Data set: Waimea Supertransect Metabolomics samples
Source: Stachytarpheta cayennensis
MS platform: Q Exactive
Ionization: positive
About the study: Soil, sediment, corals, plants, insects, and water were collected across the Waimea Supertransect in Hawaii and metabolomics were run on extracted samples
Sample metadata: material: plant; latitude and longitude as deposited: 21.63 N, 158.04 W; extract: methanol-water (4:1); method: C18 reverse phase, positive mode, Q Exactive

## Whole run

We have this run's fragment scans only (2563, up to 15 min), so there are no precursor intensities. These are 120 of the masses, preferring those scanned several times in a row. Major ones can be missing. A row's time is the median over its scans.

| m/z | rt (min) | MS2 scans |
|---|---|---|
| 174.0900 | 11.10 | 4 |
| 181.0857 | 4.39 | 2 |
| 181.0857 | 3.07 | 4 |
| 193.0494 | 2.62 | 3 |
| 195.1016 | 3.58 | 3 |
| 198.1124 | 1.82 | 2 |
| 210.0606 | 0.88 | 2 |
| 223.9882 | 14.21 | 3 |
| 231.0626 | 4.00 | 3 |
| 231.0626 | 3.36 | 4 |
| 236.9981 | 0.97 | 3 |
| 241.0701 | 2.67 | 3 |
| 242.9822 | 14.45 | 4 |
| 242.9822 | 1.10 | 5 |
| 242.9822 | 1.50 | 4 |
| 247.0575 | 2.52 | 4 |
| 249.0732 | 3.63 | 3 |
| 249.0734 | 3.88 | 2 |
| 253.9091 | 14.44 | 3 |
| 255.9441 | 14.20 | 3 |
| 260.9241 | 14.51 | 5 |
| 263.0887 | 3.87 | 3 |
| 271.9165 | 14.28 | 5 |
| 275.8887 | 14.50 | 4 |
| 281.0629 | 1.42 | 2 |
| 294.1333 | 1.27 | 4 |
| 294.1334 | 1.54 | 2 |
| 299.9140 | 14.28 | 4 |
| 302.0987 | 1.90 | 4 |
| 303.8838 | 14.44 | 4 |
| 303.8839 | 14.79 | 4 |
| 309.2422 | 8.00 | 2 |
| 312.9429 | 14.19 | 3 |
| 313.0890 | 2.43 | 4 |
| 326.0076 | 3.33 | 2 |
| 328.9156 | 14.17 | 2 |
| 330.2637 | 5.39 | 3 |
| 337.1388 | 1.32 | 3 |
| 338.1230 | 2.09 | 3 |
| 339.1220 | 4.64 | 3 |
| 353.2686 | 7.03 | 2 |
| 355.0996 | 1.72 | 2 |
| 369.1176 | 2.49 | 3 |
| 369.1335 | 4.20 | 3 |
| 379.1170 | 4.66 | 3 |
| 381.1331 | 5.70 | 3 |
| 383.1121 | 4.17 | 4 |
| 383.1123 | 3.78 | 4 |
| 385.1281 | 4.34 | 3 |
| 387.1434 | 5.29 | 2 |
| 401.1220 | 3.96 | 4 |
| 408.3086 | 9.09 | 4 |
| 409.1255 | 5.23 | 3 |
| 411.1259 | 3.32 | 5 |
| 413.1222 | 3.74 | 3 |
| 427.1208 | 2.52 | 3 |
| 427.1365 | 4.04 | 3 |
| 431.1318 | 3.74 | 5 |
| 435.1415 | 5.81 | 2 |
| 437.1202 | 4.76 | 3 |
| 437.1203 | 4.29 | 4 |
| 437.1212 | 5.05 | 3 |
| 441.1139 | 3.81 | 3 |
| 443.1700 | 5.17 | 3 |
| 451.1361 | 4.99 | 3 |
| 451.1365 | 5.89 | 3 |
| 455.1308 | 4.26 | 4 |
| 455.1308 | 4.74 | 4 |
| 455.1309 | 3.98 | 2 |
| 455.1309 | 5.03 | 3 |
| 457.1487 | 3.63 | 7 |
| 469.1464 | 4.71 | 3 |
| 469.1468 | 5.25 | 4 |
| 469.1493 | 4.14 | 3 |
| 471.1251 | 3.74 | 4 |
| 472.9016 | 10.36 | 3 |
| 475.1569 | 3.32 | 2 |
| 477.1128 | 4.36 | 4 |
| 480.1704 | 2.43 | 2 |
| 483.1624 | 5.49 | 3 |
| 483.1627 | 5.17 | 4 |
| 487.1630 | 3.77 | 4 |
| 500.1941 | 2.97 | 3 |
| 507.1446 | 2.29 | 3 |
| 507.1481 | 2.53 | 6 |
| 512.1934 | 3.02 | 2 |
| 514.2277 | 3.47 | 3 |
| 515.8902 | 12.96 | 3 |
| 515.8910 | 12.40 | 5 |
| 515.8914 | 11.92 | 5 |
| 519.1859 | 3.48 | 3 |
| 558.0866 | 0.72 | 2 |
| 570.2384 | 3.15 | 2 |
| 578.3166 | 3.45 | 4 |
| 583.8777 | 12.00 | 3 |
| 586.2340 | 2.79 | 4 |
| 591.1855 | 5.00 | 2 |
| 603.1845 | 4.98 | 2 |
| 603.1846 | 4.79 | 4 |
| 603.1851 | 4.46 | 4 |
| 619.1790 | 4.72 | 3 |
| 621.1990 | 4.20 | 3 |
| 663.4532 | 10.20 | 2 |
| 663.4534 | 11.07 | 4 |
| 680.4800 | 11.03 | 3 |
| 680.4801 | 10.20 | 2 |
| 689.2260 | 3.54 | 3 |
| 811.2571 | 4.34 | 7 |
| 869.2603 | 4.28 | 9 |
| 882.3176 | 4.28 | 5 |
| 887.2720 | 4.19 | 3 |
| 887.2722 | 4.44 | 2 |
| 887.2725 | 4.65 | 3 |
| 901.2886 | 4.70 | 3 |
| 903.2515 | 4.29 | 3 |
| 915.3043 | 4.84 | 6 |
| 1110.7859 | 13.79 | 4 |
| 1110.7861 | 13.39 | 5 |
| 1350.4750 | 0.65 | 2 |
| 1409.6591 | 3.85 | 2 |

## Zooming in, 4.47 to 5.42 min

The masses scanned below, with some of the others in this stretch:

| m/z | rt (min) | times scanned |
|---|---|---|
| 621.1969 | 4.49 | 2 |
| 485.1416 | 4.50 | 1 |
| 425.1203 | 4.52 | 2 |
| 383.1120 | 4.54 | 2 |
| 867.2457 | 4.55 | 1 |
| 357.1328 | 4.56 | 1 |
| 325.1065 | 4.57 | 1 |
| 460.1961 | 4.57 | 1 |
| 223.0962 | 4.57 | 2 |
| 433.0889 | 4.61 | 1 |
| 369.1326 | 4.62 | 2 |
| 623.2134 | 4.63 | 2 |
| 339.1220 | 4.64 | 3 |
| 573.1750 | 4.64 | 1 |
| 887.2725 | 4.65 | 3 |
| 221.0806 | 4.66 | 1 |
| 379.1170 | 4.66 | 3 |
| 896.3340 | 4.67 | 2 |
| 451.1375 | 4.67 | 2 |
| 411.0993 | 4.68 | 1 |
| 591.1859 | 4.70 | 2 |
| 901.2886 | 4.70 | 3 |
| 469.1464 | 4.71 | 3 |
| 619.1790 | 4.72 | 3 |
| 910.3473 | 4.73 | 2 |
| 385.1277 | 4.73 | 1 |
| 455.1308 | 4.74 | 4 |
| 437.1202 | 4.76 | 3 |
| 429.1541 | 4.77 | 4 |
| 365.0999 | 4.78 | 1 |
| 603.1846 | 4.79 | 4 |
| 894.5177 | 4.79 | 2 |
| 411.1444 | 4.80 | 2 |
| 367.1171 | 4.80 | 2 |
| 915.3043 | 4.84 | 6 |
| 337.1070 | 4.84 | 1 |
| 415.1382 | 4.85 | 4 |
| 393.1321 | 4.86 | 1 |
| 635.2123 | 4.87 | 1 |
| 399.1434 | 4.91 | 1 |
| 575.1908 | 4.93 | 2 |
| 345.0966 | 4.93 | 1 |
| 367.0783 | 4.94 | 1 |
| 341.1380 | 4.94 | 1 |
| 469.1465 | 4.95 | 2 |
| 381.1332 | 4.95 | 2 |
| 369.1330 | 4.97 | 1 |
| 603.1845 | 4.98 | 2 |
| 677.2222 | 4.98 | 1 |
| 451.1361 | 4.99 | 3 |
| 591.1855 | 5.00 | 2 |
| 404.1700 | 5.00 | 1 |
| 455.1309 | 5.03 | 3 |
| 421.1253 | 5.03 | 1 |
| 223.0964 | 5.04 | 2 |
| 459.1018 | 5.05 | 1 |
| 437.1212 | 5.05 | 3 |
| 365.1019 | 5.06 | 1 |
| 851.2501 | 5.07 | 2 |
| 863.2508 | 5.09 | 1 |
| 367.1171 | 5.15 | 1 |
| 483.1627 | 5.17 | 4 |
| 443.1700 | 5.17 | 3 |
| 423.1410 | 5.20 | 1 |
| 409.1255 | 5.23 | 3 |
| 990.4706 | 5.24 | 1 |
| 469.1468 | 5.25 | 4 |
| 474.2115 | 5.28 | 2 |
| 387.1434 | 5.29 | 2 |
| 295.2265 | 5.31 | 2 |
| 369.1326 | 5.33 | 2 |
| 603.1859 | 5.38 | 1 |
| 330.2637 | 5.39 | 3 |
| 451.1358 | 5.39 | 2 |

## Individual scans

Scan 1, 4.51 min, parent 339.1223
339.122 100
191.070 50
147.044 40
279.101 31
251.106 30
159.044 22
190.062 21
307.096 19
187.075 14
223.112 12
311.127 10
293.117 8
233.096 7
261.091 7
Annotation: Ion formula C20H19O5+; adduct and structure open.
Fragment ions: 339.122 C20H19O5+ (precursor) | 311.127 C19H19O4+ (loss of CO) | 279.101 C18H15O3+ (loss of C2H4O2) | 261.091 C18H13O2+ (loss of C2H6O3) | 251.106 C17H15O2+ (loss of C3H4O3) | 233.096 C17H13O+ | 223.112 C16H15O+ | 191.070 C11H11O3+ | 190.062 C11H10O3+• | 187.075 C12H11O2+ | 159.044 C10H7O2+ | 147.044 C9H7O2+

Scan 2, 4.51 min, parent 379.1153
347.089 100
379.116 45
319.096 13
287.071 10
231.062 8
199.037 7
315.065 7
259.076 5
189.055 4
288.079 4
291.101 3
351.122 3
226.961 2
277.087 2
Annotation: Ion C20H20NaO6+, likely [M+Na]+ of C20H20O6; structure open. This ion alone may not settle the call.
Fragment ions: 379.116 C20H20NaO6+ (precursor) | 347.089 C19H16NaO5+ (loss of CH4O) | 287.071 C19H11O3+ | 259.076 C18H11O2+ | 231.062 C11H12NaO4+ | 199.037 C10H8NaO3+

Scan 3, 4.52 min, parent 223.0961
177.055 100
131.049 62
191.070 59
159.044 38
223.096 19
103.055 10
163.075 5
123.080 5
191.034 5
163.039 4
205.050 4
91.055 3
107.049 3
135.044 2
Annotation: Ion formula C12H15O4+; adduct and structure open. Possibly formed in the source.
Fragment ions: 223.096 C12H15O4+ (precursor) | 191.070 C11H11O3+ (loss of CH4O) | 177.055 C10H9O3+ (loss of C2H6O) | 163.075 C10H11O2+ (loss of C2H4O2) | 163.039 C9H7O3+ (loss of C3H8O) | 159.044 C10H7O2+ | 131.049 C9H7O+ (loss of C3H8O3) | 123.080 C8H11O+ | 103.055 C8H7+

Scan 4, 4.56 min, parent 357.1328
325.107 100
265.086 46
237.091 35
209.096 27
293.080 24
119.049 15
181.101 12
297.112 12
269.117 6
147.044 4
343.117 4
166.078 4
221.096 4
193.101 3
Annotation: Ion formula C20H21O6+; adduct and structure open.
Fragment ions: 325.107 C19H17O5+ (loss of CH4O) | 297.112 C18H17O4+ (loss of C2H4O2) | 293.080 C18H13O4+ | 269.117 C17H17O3+ (loss of C3H4O3) | 265.086 C17H13O3+ (loss of C3H8O3) | 237.091 C16H13O2+ | 209.096 C15H13O+ | 181.101 C14H13+ | 147.044 C9H7O2+ | 119.049 C8H7O+

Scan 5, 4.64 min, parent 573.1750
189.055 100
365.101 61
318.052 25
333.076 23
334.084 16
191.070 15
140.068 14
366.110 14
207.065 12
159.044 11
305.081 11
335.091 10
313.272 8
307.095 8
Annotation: Tentative composition C32H29O10+.
Fragment ions: 366.110 C21H18O6+• | 335.091 C20H15O5+ | 334.084 C20H14O5+• | 333.076 C20H13O5+ | 318.052 C19H10O5+• | 305.081 C19H13O4+ | 207.065 C11H11O4+ | 191.070 C11H11O3+ | 189.055 C11H9O3+ | 159.044 C10H7O2+

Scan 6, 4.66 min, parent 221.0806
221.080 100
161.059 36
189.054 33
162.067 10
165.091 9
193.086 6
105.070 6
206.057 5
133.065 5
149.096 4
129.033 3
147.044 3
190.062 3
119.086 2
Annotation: Ion formula C12H13O4+; adduct and structure open.
Fragment ions: 221.080 C12H13O4+ (precursor) | 206.057 C11H10O4+• | 193.086 C11H13O3+ (loss of CO) | 189.054 C11H9O3+ (loss of CH4O) | 165.091 C10H13O2+ (loss of C2O2) | 162.067 C10H10O2+• | 161.059 C10H9O2+ (loss of C2H4O2) | 149.096 C10H13O+ (loss of C2O3) | 147.044 C9H7O2+ (loss of C3H6O2) | 133.065 C9H9O+ (loss of C3H4O3) | 129.033 C9H5O+ (loss of C3H8O3) | 119.086 C9H11+ | 105.070 C8H9+

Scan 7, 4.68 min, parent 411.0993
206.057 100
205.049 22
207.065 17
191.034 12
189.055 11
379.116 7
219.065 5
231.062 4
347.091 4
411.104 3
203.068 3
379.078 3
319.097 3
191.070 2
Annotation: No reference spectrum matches. Candidate ion formulas, none certain: C22H20O6P+, score 0.76; C23H20ClO5+, score 0.09.

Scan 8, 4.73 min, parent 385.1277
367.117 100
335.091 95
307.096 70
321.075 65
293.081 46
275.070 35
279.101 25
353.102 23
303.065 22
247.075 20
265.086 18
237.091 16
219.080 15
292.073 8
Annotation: Ion formula C21H21O7+; adduct and structure open.
Fragment ions: 367.117 C21H19O6+ (loss of H2O) | 353.102 C20H17O6+ (loss of CH4O) | 335.091 C20H15O5+ | 321.075 C19H13O5+ | 307.096 C19H15O4+ (loss of C2H6O3) | 303.065 C19H11O4+ | 293.081 C18H13O4+ (loss of C3H8O3) | 279.101 C18H15O3+ | 275.070 C18H11O3+ | 265.086 C17H13O3+ | 247.075 C17H11O2+ | 237.091 C16H13O2+ | 219.080 C16H11O+

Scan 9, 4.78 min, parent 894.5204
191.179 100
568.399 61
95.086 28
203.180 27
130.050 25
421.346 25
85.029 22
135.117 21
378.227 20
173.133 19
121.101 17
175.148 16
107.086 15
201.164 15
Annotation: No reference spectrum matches. Formula: undetermined. Low-mass fragments fit 173.133 C13H17+, 135.117 C10H15+, 130.050 C5H8NO3+, 121.101 C9H13+, 107.086 C8H11+, 95.086 C7H11+, 85.029 C4H5O2+.

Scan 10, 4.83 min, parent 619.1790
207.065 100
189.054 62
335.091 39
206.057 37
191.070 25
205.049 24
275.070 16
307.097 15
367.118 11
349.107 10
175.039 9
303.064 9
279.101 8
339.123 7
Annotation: Tentative composition C33H31O12+. This scan alone may not settle the call.
Fragment ions: 367.118 C21H19O6+ | 349.107 C21H17O5+ | 339.123 C20H19O5+ | 335.091 C20H15O5+ | 307.097 C19H15O4+ | 279.101 C18H15O3+ | 207.065 C11H11O4+ | 206.057 C11H10O4+• | 205.049 C11H9O4+ | 191.070 C11H11O3+ | 189.054 C11H9O3+ | 175.039 C10H7O3+

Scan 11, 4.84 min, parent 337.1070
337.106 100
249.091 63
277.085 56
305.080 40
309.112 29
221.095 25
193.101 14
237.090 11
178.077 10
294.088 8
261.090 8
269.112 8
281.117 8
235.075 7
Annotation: Tentative composition C20H17O5+.
Fragment ions: 337.106 C20H17O5+ (precursor) | 309.112 C19H17O4+ (loss of CO) | 305.080 C19H13O4+ (loss of CH4O) | 277.085 C18H13O3+ (loss of C2H4O2) | 249.091 C17H13O2+ (loss of C3H4O3) | 235.075 C16H11O2+ | 221.095 C16H13O+ | 193.101 C15H13+ | 178.077 C14H10+•

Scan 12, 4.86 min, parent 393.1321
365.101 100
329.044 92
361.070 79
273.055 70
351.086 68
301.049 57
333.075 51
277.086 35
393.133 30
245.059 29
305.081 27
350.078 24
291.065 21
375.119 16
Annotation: Tentative composition C21H22NaO6+. Possibly formed in the source.

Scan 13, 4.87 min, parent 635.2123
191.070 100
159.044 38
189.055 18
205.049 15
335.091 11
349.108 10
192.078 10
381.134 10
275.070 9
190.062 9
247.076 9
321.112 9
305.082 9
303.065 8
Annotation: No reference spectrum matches. Formula: undetermined.

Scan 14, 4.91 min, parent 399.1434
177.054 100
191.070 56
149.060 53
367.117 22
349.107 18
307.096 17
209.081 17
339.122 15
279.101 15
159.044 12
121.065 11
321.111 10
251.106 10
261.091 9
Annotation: Tentative composition C22H23O7+.
Fragment ions: 367.117 C21H19O6+ (loss of CH4O) | 349.107 C21H17O5+ | 279.101 C18H15O3+ | 261.091 C18H13O2+ | 251.106 C17H15O2+ | 209.081 C11H13O4+ | 191.070 C11H11O3+ | 177.054 C10H9O3+ | 159.044 C10H7O2+ | 149.060 C9H9O2+ | 121.065 C8H9O+

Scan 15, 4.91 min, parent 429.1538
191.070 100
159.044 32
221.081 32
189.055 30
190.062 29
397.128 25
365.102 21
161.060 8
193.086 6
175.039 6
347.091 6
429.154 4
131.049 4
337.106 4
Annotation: Ion C23H25O8+, likely [M+H]+ of C23H24O8; structure open.
Fragment ions: 429.154 C23H25O8+ (precursor) | 397.128 C22H21O7+ (loss of CH4O) | 365.102 C21H17O6+ | 347.091 C21H15O5+ | 221.081 C12H13O4+ | 193.086 C11H13O3+ | 191.070 C11H11O3+ | 190.062 C11H10O3+• | 189.055 C11H9O3+ | 175.039 C10H7O3+ | 161.060 C10H9O2+ | 159.044 C10H7O2+
Possible structures for C23H24O8 [M+H]+ (probability): COC(=O)C=Cc1ccc(OCOc2ccc(C=CC(=O)OC)cc2OC)c(OC)c1 18% | COC(=O)C=Cc1cc(OC)c2c(c1)C(C(=O)OC)C(c1ccc(OC)c(OC)c1)O2 7% | not listed 75%

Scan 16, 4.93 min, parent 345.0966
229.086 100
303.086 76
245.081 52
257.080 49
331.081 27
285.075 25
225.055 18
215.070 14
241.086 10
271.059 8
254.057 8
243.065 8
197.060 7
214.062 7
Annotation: Ion C18H17O7+, likely [M+H]+ of C18H16O7; structure open.
Fragment ions: 331.081 C17H15O7+ (loss of CH2) | 303.086 C16H15O6+ (loss of C2H2O) | 285.075 C16H13O5+ (loss of C2H4O2) | 257.080 C15H13O4+ (loss of C3H4O3) | 245.081 C14H13O4+ | 243.065 C14H11O4+ | 241.086 C15H13O3+ | 229.086 C14H13O3+ | 225.055 C14H9O3+ | 215.070 C13H11O3+ | 197.060 C13H9O2+
Possible structures for C18H16O7 [M+H]+ (probability): Trypacidin, COC(=O)C1=CC(=O)C=C(OC)C12Oc1cc(C)cc(OC)c1C2=O 10% | COC(=O)C12Oc3cc(C)cc(O)c3C(=O)C1=CC=CC2OC(C)=O 5% | COC(=O)c1c(O)cc2c(c1C)Oc1cc(OC)cc(C)c1C(=O)O2 (in silico) 3% | not listed 82%

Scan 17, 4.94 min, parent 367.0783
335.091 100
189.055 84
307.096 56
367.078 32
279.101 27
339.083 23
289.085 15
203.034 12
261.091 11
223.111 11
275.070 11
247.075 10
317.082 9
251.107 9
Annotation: Appears at about the same time as scan 16, and together they fit one molecule, C18H16O7, as [M+H]+ there and [M+Na]+ here. That would make the ion C18H16NaO7+.
Fragment ions: 367.078 C18H16NaO7+ (precursor) | 339.083 C17H16NaO6+ (loss of CO) | 289.085 C17H14NaO3+ (loss of CH2O4) | 275.070 C18H11O3+ | 247.075 C17H11O2+ | 203.034 C11H7O4+ | 189.055 C11H9O3+

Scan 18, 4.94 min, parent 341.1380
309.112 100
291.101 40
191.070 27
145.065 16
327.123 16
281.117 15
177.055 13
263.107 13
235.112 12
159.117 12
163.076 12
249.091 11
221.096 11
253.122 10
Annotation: Ion C20H21O5+, likely [M+H]+ of C20H20O5; structure open.
Fragment ions: 327.123 C19H19O5+ (loss of CH2) | 309.112 C19H17O4+ (loss of CH4O) | 281.117 C18H17O3+ (loss of C2H4O2) | 263.107 C18H15O2+ (loss of C2H6O3) | 253.122 C17H17O2+ (loss of C3H4O3) | 249.091 C17H13O2+ (loss of C3H8O3) | 235.112 C17H15O+ | 221.096 C16H13O+ | 191.070 C11H11O3+ | 177.055 C10H9O3+ | 163.076 C10H11O2+ | 159.117 C12H15+ | 145.065 C10H9O+

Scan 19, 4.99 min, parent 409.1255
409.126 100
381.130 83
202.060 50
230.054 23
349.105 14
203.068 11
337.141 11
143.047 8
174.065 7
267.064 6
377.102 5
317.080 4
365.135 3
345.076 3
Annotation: Ion C21H22NaO7+, likely [M+Na]+ of C21H22O7; structure open.
Fragment ions: 409.126 C21H22NaO7+ (precursor) | 381.130 C20H22NaO6+ (loss of CO) | 365.135 C20H22NaO5+ (loss of CO2) | 349.105 C19H18NaO5+ (loss of C2H4O2) | 337.141 C19H22NaO4+ (loss of C2O3) | 317.080 C20H13O4+ | 267.064 C14H12NaO4+ | 230.054 C11H11NaO4+• | 203.068 C10H12NaO3+ | 202.060 C10H11NaO3+• | 143.047 C8H8NaO+

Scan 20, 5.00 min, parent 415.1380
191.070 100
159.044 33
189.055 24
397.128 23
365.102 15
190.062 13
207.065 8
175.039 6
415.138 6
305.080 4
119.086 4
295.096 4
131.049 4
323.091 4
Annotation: Ion formula C22H23O8+; adduct and structure open.
Fragment ions: 415.138 C22H23O8+ (precursor) | 397.128 C22H21O7+ (loss of H2O) | 365.102 C21H17O6+ | 207.065 C11H11O4+ | 191.070 C11H11O3+ | 190.062 C11H10O3+• | 189.055 C11H9O3+ | 175.039 C10H7O3+ | 159.044 C10H7O2+

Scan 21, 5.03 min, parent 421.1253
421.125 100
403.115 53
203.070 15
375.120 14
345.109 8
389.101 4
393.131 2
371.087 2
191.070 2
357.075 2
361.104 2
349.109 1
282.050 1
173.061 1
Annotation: Ion C22H22NaO7+, likely [M+Na]+ of C22H22O7; structure open.
Fragment ions: 421.125 C22H22NaO7+ (precursor) | 403.115 C22H20NaO6+ (loss of H2O) | 393.131 C21H22NaO6+ (loss of CO) | 389.101 C21H18NaO6+ (loss of CH4O) | 375.120 C21H20NaO5+ (loss of CH2O2) | 345.109 C20H18NaO4+ (loss of C2H4O3) | 203.070 C12H11O3+ | 191.070 C11H11O3+

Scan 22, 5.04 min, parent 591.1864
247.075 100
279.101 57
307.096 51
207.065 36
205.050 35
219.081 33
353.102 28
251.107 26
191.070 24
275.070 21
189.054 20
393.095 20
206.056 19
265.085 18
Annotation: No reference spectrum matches. Formula: undetermined.

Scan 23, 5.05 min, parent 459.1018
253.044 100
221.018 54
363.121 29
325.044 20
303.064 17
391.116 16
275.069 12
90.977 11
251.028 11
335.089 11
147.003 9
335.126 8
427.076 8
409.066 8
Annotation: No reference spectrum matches. Candidate ion formulas, none certain: C20H24N2NaO5S2+, score 0.17.

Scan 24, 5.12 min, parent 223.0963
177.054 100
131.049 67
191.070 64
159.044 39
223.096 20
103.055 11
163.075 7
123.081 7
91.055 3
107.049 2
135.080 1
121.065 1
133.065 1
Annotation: Ion C12H15O4+, likely [M+H]+ of C12H14O4; structure open.
Fragment ions: 223.096 C12H15O4+ (precursor) | 191.070 C11H11O3+ (loss of CH4O) | 177.054 C10H9O3+ (loss of C2H6O) | 163.075 C10H11O2+ (loss of C2H4O2) | 159.044 C10H7O2+ | 131.049 C9H7O+ (loss of C3H8O3) | 123.081 C8H11O+ | 103.055 C8H7+
Possible structures for C12H14O4 [M+H]+ (probability): dimethyl 2-benzylpropanedioate, COC(=O)C(Cc1ccccc1)C(=O)OC 6% | dimethyl 3,3a,6,6a-tetrahydropentalene-1,4-dicarboxylate, COC(=O)C1=CCC2C(C(=O)OC)=CCC12 4% | not listed 90%

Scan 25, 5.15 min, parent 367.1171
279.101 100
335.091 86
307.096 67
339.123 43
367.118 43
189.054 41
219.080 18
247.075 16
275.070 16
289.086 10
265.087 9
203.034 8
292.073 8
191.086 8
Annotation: Ion formula C21H19O6+; adduct and structure open.
Fragment ions: 367.118 C21H19O6+ (precursor) | 339.123 C20H19O5+ (loss of CO) | 335.091 C20H15O5+ (loss of CH4O) | 307.096 C19H15O4+ (loss of C2H4O2) | 289.086 C19H13O3+ (loss of C2H6O3) | 279.101 C18H15O3+ (loss of C3H4O3) | 265.087 C17H13O3+ | 247.075 C17H11O2+ | 219.080 C16H11O+ | 203.034 C11H7O4+ | 191.086 C15H11+ | 189.054 C11H9O3+

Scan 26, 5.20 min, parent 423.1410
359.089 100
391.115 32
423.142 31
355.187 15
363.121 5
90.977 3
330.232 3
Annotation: Tentative composition C22H24NaO7+.
Fragment ions: 423.142 C22H24NaO7+ (precursor) | 391.115 C21H20NaO6+ (loss of CH4O) | 363.121 C20H20NaO5+ (loss of C2H4O2)
Possible structures for C22H24O7 [M+Na]+ (probability): Sinopestalotiollide D, COc1c(C=CC(C)(CO)OC)ccc2c1C(=O)OCc1cc(C)cc(O)c1O2 15% | not listed 85%

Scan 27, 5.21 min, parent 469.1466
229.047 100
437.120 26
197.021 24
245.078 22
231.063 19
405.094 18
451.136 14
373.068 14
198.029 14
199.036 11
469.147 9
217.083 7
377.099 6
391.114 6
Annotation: Tentative composition C23H26NaO9+. Possibly formed in the source.
Fragment ions: 469.147 C23H26NaO9+ (precursor) | 451.136 C23H24NaO8+ (loss of H2O) | 437.120 C22H22NaO8+ (loss of CH4O) | 245.078 C12H14NaO4+ | 231.063 C11H12NaO4+ | 229.047 C11H10NaO4+ | 217.083 C11H14NaO3+ | 199.036 C10H8NaO3+ | 198.029 C10H7NaO3+• | 197.021 C10H6NaO3+

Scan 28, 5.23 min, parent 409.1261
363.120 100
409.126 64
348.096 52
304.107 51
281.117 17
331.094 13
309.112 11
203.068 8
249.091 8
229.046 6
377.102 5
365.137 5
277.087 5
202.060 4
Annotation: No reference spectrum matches. Candidate ion formulas, none certain: C21H22NaO7+, score 0.33.

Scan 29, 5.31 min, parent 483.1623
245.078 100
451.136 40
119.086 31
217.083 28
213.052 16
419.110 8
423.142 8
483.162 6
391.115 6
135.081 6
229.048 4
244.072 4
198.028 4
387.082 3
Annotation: Ion C24H28NaO9+, likely [M+Na]+ of C24H28O9; structure open.
Fragment ions: 483.162 C24H28NaO9+ (precursor) | 451.136 C23H24NaO8+ (loss of CH4O) | 423.142 C22H24NaO7+ (loss of C2H4O2) | 391.115 C21H20NaO6+ (loss of C3H8O3) | 245.078 C12H14NaO4+ | 229.048 C11H10NaO4+ | 217.083 C11H14NaO3+ | 213.052 C11H10NaO3+ | 135.081 C9H11O+ | 119.086 C9H11+
Possible structures for C24H28O9 [M+Na]+ (probability): COC(=O)C=CC1=CC2C(=O)C(OC)(OC)C1C(C(=O)OC)C2c1ccc(OC)c(OC)c1 44% | CC=CC1=CC2(OC)C(=O)C(OC)(OC)C1C(C(=O)OC)C2c1cc(OC)c2c(c1)OCO2 (in silico) 3% | not listed 53%

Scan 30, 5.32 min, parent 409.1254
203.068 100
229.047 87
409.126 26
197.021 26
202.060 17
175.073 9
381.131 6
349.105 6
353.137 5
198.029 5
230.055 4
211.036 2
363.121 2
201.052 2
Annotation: Ion C21H22NaO7+, likely [M+Na]+ of C21H22O7; structure open.
Fragment ions: 409.126 C21H22NaO7+ (precursor) | 381.131 C20H22NaO6+ (loss of CO) | 353.137 C19H22NaO5+ (loss of C2O2) | 349.105 C19H18NaO5+ (loss of C2H4O2) | 229.047 C11H10NaO4+ | 203.068 C10H12NaO3+ | 202.060 C10H11NaO3+• | 197.021 C10H6NaO3+ | 175.073 C9H12NaO2+

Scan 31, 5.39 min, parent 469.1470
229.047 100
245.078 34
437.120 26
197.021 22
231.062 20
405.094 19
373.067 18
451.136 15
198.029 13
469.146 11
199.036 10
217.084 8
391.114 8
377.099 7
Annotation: Tentative composition C23H26NaO9+. This ion alone may not settle the call.
Fragment ions: 469.146 C23H26NaO9+ (precursor) | 451.136 C23H24NaO8+ (loss of H2O) | 437.120 C22H22NaO8+ (loss of CH4O) | 377.099 C20H18NaO6+ (loss of C3H8O3) | 245.078 C12H14NaO4+ | 231.062 C11H12NaO4+ | 229.047 C11H10NaO4+ | 217.084 C11H14NaO3+ | 199.036 C10H8NaO3+ | 198.029 C10H7NaO3+• | 197.021 C10H6NaO3+

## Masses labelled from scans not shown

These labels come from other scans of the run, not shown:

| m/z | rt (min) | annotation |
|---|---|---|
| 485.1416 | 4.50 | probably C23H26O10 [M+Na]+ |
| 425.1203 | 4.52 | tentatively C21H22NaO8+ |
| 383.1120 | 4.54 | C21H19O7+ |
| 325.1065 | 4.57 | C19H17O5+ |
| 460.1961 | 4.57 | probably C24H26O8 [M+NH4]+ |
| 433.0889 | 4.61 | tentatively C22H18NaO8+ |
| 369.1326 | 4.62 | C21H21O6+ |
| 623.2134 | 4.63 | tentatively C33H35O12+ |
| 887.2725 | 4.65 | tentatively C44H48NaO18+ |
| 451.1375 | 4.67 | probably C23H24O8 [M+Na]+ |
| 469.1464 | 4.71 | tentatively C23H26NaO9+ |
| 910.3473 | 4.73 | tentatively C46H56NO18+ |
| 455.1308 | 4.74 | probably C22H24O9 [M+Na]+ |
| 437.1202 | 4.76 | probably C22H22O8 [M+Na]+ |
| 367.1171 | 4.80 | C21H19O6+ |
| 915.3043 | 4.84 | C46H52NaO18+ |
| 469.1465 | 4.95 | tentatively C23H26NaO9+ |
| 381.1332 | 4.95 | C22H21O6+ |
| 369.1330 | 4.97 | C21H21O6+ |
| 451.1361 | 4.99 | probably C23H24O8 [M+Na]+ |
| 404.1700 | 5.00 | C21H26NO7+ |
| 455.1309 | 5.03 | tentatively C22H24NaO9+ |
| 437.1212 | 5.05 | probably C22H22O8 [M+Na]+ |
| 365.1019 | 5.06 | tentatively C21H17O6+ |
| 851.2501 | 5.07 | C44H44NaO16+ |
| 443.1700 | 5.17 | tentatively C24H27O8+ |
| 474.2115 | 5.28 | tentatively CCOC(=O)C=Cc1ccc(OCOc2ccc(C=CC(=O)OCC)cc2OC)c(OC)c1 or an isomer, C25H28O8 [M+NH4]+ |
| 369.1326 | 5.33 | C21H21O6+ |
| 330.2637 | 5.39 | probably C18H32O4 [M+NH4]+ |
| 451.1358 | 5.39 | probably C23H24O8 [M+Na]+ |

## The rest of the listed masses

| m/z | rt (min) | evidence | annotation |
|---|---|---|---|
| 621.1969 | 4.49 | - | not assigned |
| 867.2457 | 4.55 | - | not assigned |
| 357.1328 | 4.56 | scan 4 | C20H21O6+ |
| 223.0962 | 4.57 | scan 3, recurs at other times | C12H15O4+ (perhaps background, or a peak's tail) |
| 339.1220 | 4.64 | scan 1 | C20H19O5+ |
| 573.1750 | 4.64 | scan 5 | tentatively C32H29O10+ |
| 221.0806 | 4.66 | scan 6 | C12H13O4+ |
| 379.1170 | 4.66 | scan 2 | probably C20H20O6 [M+Na]+ |
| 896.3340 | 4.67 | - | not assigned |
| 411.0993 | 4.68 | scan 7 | not assigned |
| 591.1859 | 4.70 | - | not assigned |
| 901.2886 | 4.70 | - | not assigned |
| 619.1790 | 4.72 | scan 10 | tentatively C33H31O12+ |
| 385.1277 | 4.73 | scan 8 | C21H21O7+ |
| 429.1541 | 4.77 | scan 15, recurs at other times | probably C23H24O8 [M+H]+ (perhaps background, or a peak's tail) |
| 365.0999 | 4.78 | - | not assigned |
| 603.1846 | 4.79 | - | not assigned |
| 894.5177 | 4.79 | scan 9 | not assigned |
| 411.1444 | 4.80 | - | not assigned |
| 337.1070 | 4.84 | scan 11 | tentatively C20H17O5+ |
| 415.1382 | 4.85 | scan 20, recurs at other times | C22H23O8+ (perhaps background, or a peak's tail) |
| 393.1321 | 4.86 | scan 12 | tentatively C21H22NaO6+ |
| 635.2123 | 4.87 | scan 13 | not assigned |
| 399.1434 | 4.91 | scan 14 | tentatively C22H23O7+ |
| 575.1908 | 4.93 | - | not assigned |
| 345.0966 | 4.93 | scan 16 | probably C18H16O7 [M+H]+ |
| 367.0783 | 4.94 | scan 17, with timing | probably [M+Na]+ of the molecule that gives 345.0966 (C18H16O7) |
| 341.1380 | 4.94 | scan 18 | probably C20H20O5 [M+H]+ |
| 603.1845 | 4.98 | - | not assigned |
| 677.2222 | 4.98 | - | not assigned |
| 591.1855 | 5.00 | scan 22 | not assigned |
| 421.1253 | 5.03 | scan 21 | probably C22H22O7 [M+Na]+ |
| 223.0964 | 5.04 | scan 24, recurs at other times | probably C12H14O4 [M+H]+ (perhaps background, or a peak's tail) |
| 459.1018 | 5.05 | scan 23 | not assigned |
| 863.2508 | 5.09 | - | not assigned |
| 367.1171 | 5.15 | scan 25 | C21H19O6+ |
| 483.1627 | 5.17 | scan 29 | probably C24H28O9 [M+Na]+ |
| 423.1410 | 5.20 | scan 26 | tentatively C22H24NaO7+ |
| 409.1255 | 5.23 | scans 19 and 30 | probably C21H22O7 [M+Na]+ |
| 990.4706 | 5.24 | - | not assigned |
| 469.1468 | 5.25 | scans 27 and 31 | tentatively C23H26NaO9+ |
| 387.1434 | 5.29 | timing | probably [M+H]+ of the molecule that gives 409.1255 (C21H22O7) |
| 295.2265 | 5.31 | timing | probably [M+H-H2O]+ of the molecule that gives 330.2637 (C18H32O4) |
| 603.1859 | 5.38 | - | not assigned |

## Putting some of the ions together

- At 4.93 min, 2 masses probably come from one molecule, C18H16O7: 345.0966 [M+H]+ and 367.0783 [M+Na]+.
- At 5.23 min, 2 masses probably come from one molecule, C21H22O7: 409.1255 [M+Na]+ and 387.1434 [M+H]+.
- At 5.39 min, 2 masses probably come from one molecule, C18H32O4: 330.2637 [M+NH4]+ and 295.2265 [M+H-H2O]+.